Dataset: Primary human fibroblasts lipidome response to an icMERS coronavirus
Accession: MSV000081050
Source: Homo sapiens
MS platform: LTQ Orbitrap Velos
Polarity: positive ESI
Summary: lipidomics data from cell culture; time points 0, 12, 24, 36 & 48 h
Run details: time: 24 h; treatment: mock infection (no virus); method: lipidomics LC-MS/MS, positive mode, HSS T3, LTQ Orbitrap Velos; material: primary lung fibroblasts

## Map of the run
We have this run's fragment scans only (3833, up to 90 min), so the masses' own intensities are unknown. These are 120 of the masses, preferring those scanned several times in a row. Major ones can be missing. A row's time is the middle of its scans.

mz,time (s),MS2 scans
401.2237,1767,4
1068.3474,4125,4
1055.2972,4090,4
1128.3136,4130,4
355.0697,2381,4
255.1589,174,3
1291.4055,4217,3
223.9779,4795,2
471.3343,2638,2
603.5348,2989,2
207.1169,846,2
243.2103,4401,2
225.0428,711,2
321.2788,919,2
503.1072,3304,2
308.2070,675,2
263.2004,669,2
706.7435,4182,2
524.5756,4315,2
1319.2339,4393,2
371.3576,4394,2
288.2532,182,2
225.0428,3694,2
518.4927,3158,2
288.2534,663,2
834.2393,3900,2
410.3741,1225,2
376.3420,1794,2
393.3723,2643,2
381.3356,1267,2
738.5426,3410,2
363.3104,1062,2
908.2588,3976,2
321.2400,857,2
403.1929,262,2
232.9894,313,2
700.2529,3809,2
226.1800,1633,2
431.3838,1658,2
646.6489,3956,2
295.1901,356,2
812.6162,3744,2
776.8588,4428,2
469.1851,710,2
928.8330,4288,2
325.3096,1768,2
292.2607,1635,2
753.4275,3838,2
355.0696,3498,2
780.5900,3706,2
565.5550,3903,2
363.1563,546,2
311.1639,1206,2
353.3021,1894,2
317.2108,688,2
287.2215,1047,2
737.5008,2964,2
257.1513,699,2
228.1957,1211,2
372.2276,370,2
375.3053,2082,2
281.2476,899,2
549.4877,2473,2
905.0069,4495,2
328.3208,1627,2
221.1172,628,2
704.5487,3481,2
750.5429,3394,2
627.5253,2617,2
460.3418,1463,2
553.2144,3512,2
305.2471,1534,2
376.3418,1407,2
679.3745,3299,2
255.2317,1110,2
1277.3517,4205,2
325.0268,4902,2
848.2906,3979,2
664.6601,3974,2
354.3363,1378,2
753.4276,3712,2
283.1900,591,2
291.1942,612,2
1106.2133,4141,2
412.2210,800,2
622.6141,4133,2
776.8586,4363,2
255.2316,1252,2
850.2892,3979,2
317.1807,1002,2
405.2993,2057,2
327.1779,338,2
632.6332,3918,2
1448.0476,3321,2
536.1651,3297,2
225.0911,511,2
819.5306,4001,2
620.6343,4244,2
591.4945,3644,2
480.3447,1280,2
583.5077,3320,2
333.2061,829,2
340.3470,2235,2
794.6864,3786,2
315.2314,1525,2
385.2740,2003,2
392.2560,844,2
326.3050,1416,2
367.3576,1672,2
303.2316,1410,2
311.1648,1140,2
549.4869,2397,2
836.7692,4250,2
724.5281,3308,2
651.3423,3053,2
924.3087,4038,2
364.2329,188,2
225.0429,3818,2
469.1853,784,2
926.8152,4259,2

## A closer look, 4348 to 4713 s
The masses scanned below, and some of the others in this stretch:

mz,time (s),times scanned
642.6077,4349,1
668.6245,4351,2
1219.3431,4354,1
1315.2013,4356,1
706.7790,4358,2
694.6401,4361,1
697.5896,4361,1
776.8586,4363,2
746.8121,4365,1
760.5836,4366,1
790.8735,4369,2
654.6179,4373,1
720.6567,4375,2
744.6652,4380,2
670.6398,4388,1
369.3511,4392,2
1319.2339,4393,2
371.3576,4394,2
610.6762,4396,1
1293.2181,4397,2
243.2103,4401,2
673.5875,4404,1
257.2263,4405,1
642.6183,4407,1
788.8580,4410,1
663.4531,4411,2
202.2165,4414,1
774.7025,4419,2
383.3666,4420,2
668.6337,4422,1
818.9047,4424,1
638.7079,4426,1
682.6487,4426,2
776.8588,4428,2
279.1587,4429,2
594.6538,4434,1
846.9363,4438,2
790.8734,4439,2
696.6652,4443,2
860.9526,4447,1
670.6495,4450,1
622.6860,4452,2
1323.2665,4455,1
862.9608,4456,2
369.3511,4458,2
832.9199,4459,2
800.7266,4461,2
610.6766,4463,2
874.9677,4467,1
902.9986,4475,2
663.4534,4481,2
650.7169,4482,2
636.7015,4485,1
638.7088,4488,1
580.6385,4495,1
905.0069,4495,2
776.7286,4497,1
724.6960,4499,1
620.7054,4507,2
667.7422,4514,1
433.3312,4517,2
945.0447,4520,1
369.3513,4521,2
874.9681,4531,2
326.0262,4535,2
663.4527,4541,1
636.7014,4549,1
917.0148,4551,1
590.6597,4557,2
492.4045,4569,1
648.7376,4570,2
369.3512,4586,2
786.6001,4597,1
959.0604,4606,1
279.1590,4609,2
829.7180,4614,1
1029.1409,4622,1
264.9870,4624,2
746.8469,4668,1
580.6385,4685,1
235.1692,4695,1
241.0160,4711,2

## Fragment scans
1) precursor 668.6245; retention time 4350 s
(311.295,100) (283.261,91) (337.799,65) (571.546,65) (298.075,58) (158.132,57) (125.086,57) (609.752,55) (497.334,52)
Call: Ion formula probably C45H80NO2+. The selected precursor is its M+2 isotope peak.

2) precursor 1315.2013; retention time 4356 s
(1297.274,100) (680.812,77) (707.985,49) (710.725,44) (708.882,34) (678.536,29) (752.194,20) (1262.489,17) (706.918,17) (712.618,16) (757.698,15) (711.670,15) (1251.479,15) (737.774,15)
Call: Ion formula probably C90H156NO4+. This ion alone may not settle the call. Some main peaks are unassigned, so the spectrum may be mixed.

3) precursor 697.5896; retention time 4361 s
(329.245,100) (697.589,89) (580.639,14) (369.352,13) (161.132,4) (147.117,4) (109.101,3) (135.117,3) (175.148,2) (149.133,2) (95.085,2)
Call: Ion C47H78NaO2+, likely [M+Na]+ of C47H78O2; structure open. Class: Steroids and steroid derivatives.
Peaks:
147.117 C11H15+
161.132 C12H17+
329.245 C20H34NaO2+
369.352 C27H45+
697.589 precursor

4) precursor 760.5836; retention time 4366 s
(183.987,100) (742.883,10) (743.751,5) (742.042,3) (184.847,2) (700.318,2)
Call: Ion formula probably C42H83NO8P+.

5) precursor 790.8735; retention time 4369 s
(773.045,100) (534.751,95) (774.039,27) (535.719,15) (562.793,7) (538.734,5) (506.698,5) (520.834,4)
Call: Ion formula probably C54H112NO+. This scan alone may not settle the call.

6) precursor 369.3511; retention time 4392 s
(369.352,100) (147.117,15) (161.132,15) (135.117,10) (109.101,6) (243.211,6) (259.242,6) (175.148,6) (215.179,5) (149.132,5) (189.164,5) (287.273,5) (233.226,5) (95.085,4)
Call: Composition C27H45+; not identified further. Class: Steroids and steroid derivatives.
Peaks:
95.085 C7H11+
109.101 C8H13+
135.117 C10H15+
147.117 C11H15+
149.132 C11H17+
161.132 C12H17+
175.148 C13H19+ loss of C14H26
189.164 C14H21+ loss of C13H24
215.179 C16H23+ loss of C11H22
233.226 C17H29+ loss of C10H16
243.211 C18H27+ loss of C9H18
259.242 C19H31+ loss of C8H14
287.273 C21H35+ loss of C6H10
369.352 precursor

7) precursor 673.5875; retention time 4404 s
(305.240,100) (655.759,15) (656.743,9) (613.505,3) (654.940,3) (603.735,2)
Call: Composition C45H78NaO2+; not identified further. This scan alone may not settle the call. Some main peaks are unassigned, so the spectrum may be mixed.

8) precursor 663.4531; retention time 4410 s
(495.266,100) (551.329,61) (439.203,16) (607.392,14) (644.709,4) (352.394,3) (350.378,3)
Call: C42H63O4P, seen as [M+H]+. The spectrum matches Tris(2,4-di-tert-butylphenyl)phosphate, CC(C)(C)c1ccc(OP(=O)(Oc2ccc(C(C)(C)C)cc2C(C)(C)C)Oc2ccc(C(C)(C)C)cc2C(C)(C)C)c(C(C)(C)C)c1 (MSI level 2). Class: Organic phosphoric acids and derivatives.
Peaks:
439.203 C26H32O4P+
495.266 C30H40O4P+ loss of C12H24
551.329 C34H48O4P+ loss of C8H16
607.392 C38H56O4P+ loss of C4H8

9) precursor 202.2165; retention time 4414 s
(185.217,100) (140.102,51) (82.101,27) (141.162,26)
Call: Ion formula probably C12H28NO+. Some main peaks are unassigned, so the spectrum may be mixed.

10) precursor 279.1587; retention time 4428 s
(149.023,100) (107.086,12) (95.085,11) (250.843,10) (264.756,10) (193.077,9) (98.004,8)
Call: Ion C16H23O4+, likely [M+H]+ of C16H22O4; structure open. Class: Benzene and substituted derivatives.
Peaks:
95.085 C7H11+ loss of C9H12O4
107.086 C8H11+ loss of C8H12O4
149.023 C8H5O3+ loss of C8H18O

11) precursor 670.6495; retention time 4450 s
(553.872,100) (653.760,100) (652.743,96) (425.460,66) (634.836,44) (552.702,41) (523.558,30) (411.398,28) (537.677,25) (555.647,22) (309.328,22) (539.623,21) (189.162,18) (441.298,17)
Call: Ion formula probably C45H84NO2+. This scan alone may not settle the call. Some main peaks are unassigned, so the spectrum may be mixed.

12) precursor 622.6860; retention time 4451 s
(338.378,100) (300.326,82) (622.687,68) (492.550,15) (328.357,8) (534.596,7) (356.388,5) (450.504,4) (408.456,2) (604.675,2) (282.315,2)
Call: Composition C42H88NO+; not identified further. Class: Organonitrogen compounds.
Peaks:
300.326 C19H42NO+
328.357 C21H46NO+
338.378 C23H48N+
356.388 C23H50NO+
492.550 C34H70N+ loss of C8H18O
534.596 C37H76N+ loss of C5H12O
622.687 precursor

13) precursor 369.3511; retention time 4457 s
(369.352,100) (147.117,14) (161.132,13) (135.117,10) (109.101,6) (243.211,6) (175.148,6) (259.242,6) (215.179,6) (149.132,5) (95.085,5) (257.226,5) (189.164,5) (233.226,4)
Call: Composition C27H45+; not identified further. Class: Steroids and steroid derivatives.
Peaks:
95.085 C7H11+
109.101 C8H13+
135.117 C10H15+
147.117 C11H15+
149.132 C11H17+
161.132 C12H17+
175.148 C13H19+ loss of C14H26
189.164 C14H21+ loss of C13H24
215.179 C16H23+ loss of C11H22
233.226 C17H29+ loss of C10H16
243.211 C18H27+ loss of C9H18
257.226 C19H29+ loss of C8H16
259.242 C19H31+ loss of C8H14
369.352 precursor

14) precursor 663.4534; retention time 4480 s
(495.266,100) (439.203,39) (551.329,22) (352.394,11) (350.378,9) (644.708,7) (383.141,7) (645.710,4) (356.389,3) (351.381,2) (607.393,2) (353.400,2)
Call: Level 3: C42H63O4P | [M+H]+ | Tris(2,4-di-tert-butylphenyl)phosphate or isomer | CC(C)(C)c1ccc(OP(=O)(Oc2ccc(C(C)(C)C)cc2C(C)(C)C)Oc2ccc(C(C)(C)C)cc2C(C)(C)C)c(C(C)(C)C)c1. Belongs to Organic acids and derivatives > Organic phosphoric acids and derivatives.
Peaks:
383.141 C22H24O4P+
439.203 C26H32O4P+
495.266 C30H40O4P+ loss of C12H24
551.329 C34H48O4P+ loss of C8H16

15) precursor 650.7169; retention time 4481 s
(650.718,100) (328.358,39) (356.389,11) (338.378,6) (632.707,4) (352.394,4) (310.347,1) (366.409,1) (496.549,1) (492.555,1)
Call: Ion formula probably C44H92NO+.
Peaks:
328.358 C21H46NO+
338.378 C23H48N+
352.394 C24H50N+
356.389 C23H50NO+
632.707 C44H90N+ loss of H2O
650.718 precursor

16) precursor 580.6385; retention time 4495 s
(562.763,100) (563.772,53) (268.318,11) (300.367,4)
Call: Likely inorganic or metal-containing ion. This scan alone may not settle the call.

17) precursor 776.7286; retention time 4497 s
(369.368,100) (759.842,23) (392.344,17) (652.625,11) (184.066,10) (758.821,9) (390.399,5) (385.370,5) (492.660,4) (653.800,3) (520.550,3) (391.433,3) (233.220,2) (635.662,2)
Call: Ion formula probably C53H94NO2+. This scan alone may not settle the call. Some main peaks are unassigned, so the spectrum may be mixed.

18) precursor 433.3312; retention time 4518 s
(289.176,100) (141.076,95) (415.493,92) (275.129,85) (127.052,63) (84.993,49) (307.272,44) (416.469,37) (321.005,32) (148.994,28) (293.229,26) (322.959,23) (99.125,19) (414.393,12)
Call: Ion formula probably C27H45O4+. This scan alone may not settle the call. Some main peaks are unassigned, so the spectrum may be mixed.

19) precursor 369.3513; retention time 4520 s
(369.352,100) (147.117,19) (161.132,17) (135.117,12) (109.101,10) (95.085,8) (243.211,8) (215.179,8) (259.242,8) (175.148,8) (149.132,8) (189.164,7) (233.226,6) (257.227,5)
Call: Composition C27H45+; not identified further. Class: Steroids and steroid derivatives.
Peaks:
95.085 C7H11+
109.101 C8H13+
135.117 C10H15+
147.117 C11H15+
149.132 C11H17+
161.132 C12H17+
175.148 C13H19+ loss of C14H26
189.164 C14H21+ loss of C13H24
215.179 C16H23+ loss of C11H22
233.226 C17H29+ loss of C10H16
243.211 C18H27+ loss of C9H18
257.227 C19H29+ loss of C8H16
259.242 C19H31+ loss of C8H14
369.352 precursor

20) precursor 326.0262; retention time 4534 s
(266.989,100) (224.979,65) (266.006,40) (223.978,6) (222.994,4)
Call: Formula only (level 4): C12H11N3O4S2, [M+H]+.
Peaks:
224.979 C8H5N2O2S2+ loss of C4H7NO2
266.006 C10H8N3O2S2+ loss of C2H4O2
266.989 C10H7N2O3S2+ loss of C2H5NO

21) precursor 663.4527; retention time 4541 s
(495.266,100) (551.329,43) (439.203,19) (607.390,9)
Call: Level 2: Tris(2,4-di-tert-butylphenyl)phosphate | C42H63O4P | [M+H]+ | CC(C)(C)c1ccc(OP(=O)(Oc2ccc(C(C)(C)C)cc2C(C)(C)C)Oc2ccc(C(C)(C)C)cc2C(C)(C)C)c(C(C)(C)C)c1. (Organic acids and derivatives / Organic phosphoric acids and derivatives).
Peaks:
439.203 C26H32O4P+
495.266 C30H40O4P+ loss of C12H24
551.329 C34H48O4P+ loss of C8H16
607.390 C38H56O4P+ loss of C4H8

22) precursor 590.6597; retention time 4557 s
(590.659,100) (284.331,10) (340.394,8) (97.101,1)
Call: Composition C41H84N+; not identified further. Class: Organonitrogen compounds.
Candidates for C41H84N [M]+, with the chance of each:
[(Z)-docos-13-enyl]-heptadecyl-dimethylazanium, CCCCCCCCC=CCCCCCCCCCCCC[N+](C)(C)CCCCCCCCCCCCCCCCC 20%
not listed 80%
Peaks:
97.101 C7H13+
284.331 C19H42N+
340.394 C23H50N+
590.659 precursor

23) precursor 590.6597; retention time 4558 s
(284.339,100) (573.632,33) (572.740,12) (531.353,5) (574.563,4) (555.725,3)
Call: Ion formula probably C41H84N+.

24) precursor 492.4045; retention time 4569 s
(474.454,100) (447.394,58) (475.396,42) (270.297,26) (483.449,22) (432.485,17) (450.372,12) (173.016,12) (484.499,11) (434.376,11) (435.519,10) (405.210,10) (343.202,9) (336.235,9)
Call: Ion formula probably C30H54NO4+. Some main peaks are unassigned, so the spectrum may be mixed.

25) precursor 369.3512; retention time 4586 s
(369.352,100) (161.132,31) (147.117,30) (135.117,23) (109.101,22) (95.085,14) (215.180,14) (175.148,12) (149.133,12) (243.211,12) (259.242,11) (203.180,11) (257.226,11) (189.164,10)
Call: Composition C27H45+; not identified further. Class: Steroids and steroid derivatives.
Peaks:
95.085 C7H11+
109.101 C8H13+
135.117 C10H15+
147.117 C11H15+
149.133 C11H17+
161.132 C12H17+
175.148 C13H19+ loss of C14H26
189.164 C14H21+ loss of C13H24
203.180 C15H23+ loss of C12H22
215.180 C16H23+ loss of C11H22
243.211 C18H27+ loss of C9H18
257.226 C19H29+ loss of C8H16
259.242 C19H31+ loss of C8H14
369.352 precursor

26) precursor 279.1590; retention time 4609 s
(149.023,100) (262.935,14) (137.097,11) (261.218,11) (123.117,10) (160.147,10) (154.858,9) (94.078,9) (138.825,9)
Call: Ion C16H23O4+, likely [M+H]+ of C16H22O4; structure open. Class: Benzene and substituted derivatives.
Candidates for C16H22O4 [M+H]+, with the chance of each:
Dibutyl phthalate, CCCCOC(=O)c1ccccc1C(=O)OCCCC 35%
Diisobutyl phthalate, CC(C)COC(=O)c1ccccc1C(=O)OCC(C)C 4%
Octyl hydrogen phthalate, CCCCCCCCOC(=O)c1ccccc1C(=O)O 3%
not listed 58%
Peaks:
123.117 C9H15+ loss of C7H8O4
137.097 C9H13O+ loss of C7H10O3
149.023 C8H5O3+ loss of C8H18O

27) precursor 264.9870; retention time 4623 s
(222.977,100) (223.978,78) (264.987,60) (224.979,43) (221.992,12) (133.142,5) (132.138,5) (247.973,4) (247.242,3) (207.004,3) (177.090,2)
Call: Precursor loses C2H2O to 222.977. Formula: undetermined. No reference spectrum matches.

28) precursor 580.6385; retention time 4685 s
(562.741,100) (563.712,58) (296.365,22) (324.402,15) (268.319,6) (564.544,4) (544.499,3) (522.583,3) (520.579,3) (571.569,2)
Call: Likely inorganic or metal-containing ion.

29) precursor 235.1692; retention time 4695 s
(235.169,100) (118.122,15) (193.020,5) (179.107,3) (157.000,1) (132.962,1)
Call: Precursor loses C4H8 to 179.107. Formula: undetermined. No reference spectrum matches.

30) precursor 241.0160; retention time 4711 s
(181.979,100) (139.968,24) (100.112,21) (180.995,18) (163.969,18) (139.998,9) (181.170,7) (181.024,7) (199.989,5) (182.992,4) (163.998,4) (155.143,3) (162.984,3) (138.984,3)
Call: Reads as calcium adduct ion (CaC4H13N2O5S+).

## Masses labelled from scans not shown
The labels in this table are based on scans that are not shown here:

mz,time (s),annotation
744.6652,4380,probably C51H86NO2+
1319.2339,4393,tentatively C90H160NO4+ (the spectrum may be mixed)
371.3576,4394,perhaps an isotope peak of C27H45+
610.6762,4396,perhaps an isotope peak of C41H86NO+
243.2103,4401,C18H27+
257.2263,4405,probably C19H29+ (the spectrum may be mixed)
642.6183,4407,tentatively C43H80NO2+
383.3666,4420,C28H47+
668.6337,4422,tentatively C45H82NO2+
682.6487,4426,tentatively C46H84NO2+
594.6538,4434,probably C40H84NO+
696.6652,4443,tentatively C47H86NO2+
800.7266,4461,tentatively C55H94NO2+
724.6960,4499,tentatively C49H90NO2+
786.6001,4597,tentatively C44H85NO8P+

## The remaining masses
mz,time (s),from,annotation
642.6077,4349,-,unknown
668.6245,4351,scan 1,perhaps an isotope peak of C45H80NO2+
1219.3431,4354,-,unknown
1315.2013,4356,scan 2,tentatively C90H156NO4+ (the spectrum may be mixed)
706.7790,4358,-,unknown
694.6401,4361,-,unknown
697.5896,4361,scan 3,probably C47H78O2 [M+Na]+
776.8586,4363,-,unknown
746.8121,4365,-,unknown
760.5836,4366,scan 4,tentatively C42H83NO8P+
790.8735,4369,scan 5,tentatively C54H112NO+
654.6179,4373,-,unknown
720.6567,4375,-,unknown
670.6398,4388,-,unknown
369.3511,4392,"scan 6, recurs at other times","C27H45+ (perhaps background, or a peak's tail)"
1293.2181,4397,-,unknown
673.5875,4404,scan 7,probably C45H78NaO2+ (the spectrum may be mixed)
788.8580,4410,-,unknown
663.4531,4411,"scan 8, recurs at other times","putatively Tris(2,4-di-tert-butylphenyl)phosphate, C42H63O4P [M+H]+, usually a lab contaminant (perhaps background, or a peak's tail)"
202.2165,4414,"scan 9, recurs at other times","tentatively C12H28NO+ (the spectrum may be mixed) (perhaps background, or a peak's tail)"
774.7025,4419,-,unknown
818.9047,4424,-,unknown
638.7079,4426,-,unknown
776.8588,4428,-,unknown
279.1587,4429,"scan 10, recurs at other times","probably C16H22O4 [M+H]+ (perhaps background, or a peak's tail)"
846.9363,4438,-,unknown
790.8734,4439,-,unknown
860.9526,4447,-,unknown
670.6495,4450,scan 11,tentatively C45H84NO2+ (the spectrum may be mixed)
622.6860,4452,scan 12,C42H88NO+
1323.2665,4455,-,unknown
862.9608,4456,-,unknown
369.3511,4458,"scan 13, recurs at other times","C27H45+ (perhaps background, or a peak's tail)"
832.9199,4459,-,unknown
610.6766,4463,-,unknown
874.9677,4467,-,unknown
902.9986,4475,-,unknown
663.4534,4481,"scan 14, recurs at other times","tentatively Tris(2,4-di-tert-butylphenyl)phosphate or an isomer, C42H63O4P [M+H]+, usually a lab contaminant (perhaps background, or a peak's tail)"
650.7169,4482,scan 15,tentatively C44H92NO+
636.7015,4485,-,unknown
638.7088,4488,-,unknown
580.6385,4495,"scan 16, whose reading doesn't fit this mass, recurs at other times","unknown (perhaps background, or a peak's tail)"
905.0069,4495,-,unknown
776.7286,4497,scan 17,tentatively C53H94NO2+ (the spectrum may be mixed)
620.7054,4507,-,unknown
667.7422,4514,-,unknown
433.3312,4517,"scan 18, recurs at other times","tentatively C27H45O4+ (the spectrum may be mixed) (perhaps background, or a peak's tail)"
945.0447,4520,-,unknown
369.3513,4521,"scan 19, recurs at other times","C27H45+ (perhaps background, or a peak's tail)"
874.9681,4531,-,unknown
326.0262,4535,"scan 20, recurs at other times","probably C12H11N3O4S2 [M+H]+ (perhaps background, or a peak's tail)"
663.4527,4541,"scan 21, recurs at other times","putatively Tris(2,4-di-tert-butylphenyl)phosphate, C42H63O4P [M+H]+, usually a lab contaminant (perhaps background, or a peak's tail)"
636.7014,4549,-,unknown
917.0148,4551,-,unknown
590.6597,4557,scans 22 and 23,C41H84N+
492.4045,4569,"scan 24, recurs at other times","tentatively C30H54NO4+ (the spectrum may be mixed) (perhaps background, or a peak's tail)"
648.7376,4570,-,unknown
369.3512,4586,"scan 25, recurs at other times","C27H45+ (perhaps background, or a peak's tail)"
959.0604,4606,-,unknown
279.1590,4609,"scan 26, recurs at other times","probably C16H22O4 [M+H]+ (perhaps background, or a peak's tail)"
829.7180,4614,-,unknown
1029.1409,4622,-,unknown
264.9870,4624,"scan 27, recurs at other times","unknown (perhaps background, or a peak's tail)"
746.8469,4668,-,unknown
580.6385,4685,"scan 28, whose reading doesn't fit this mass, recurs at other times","unknown (perhaps background, or a peak's tail)"
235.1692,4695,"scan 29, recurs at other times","unknown (perhaps background, or a peak's tail)"
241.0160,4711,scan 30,probably a calcium adduct ion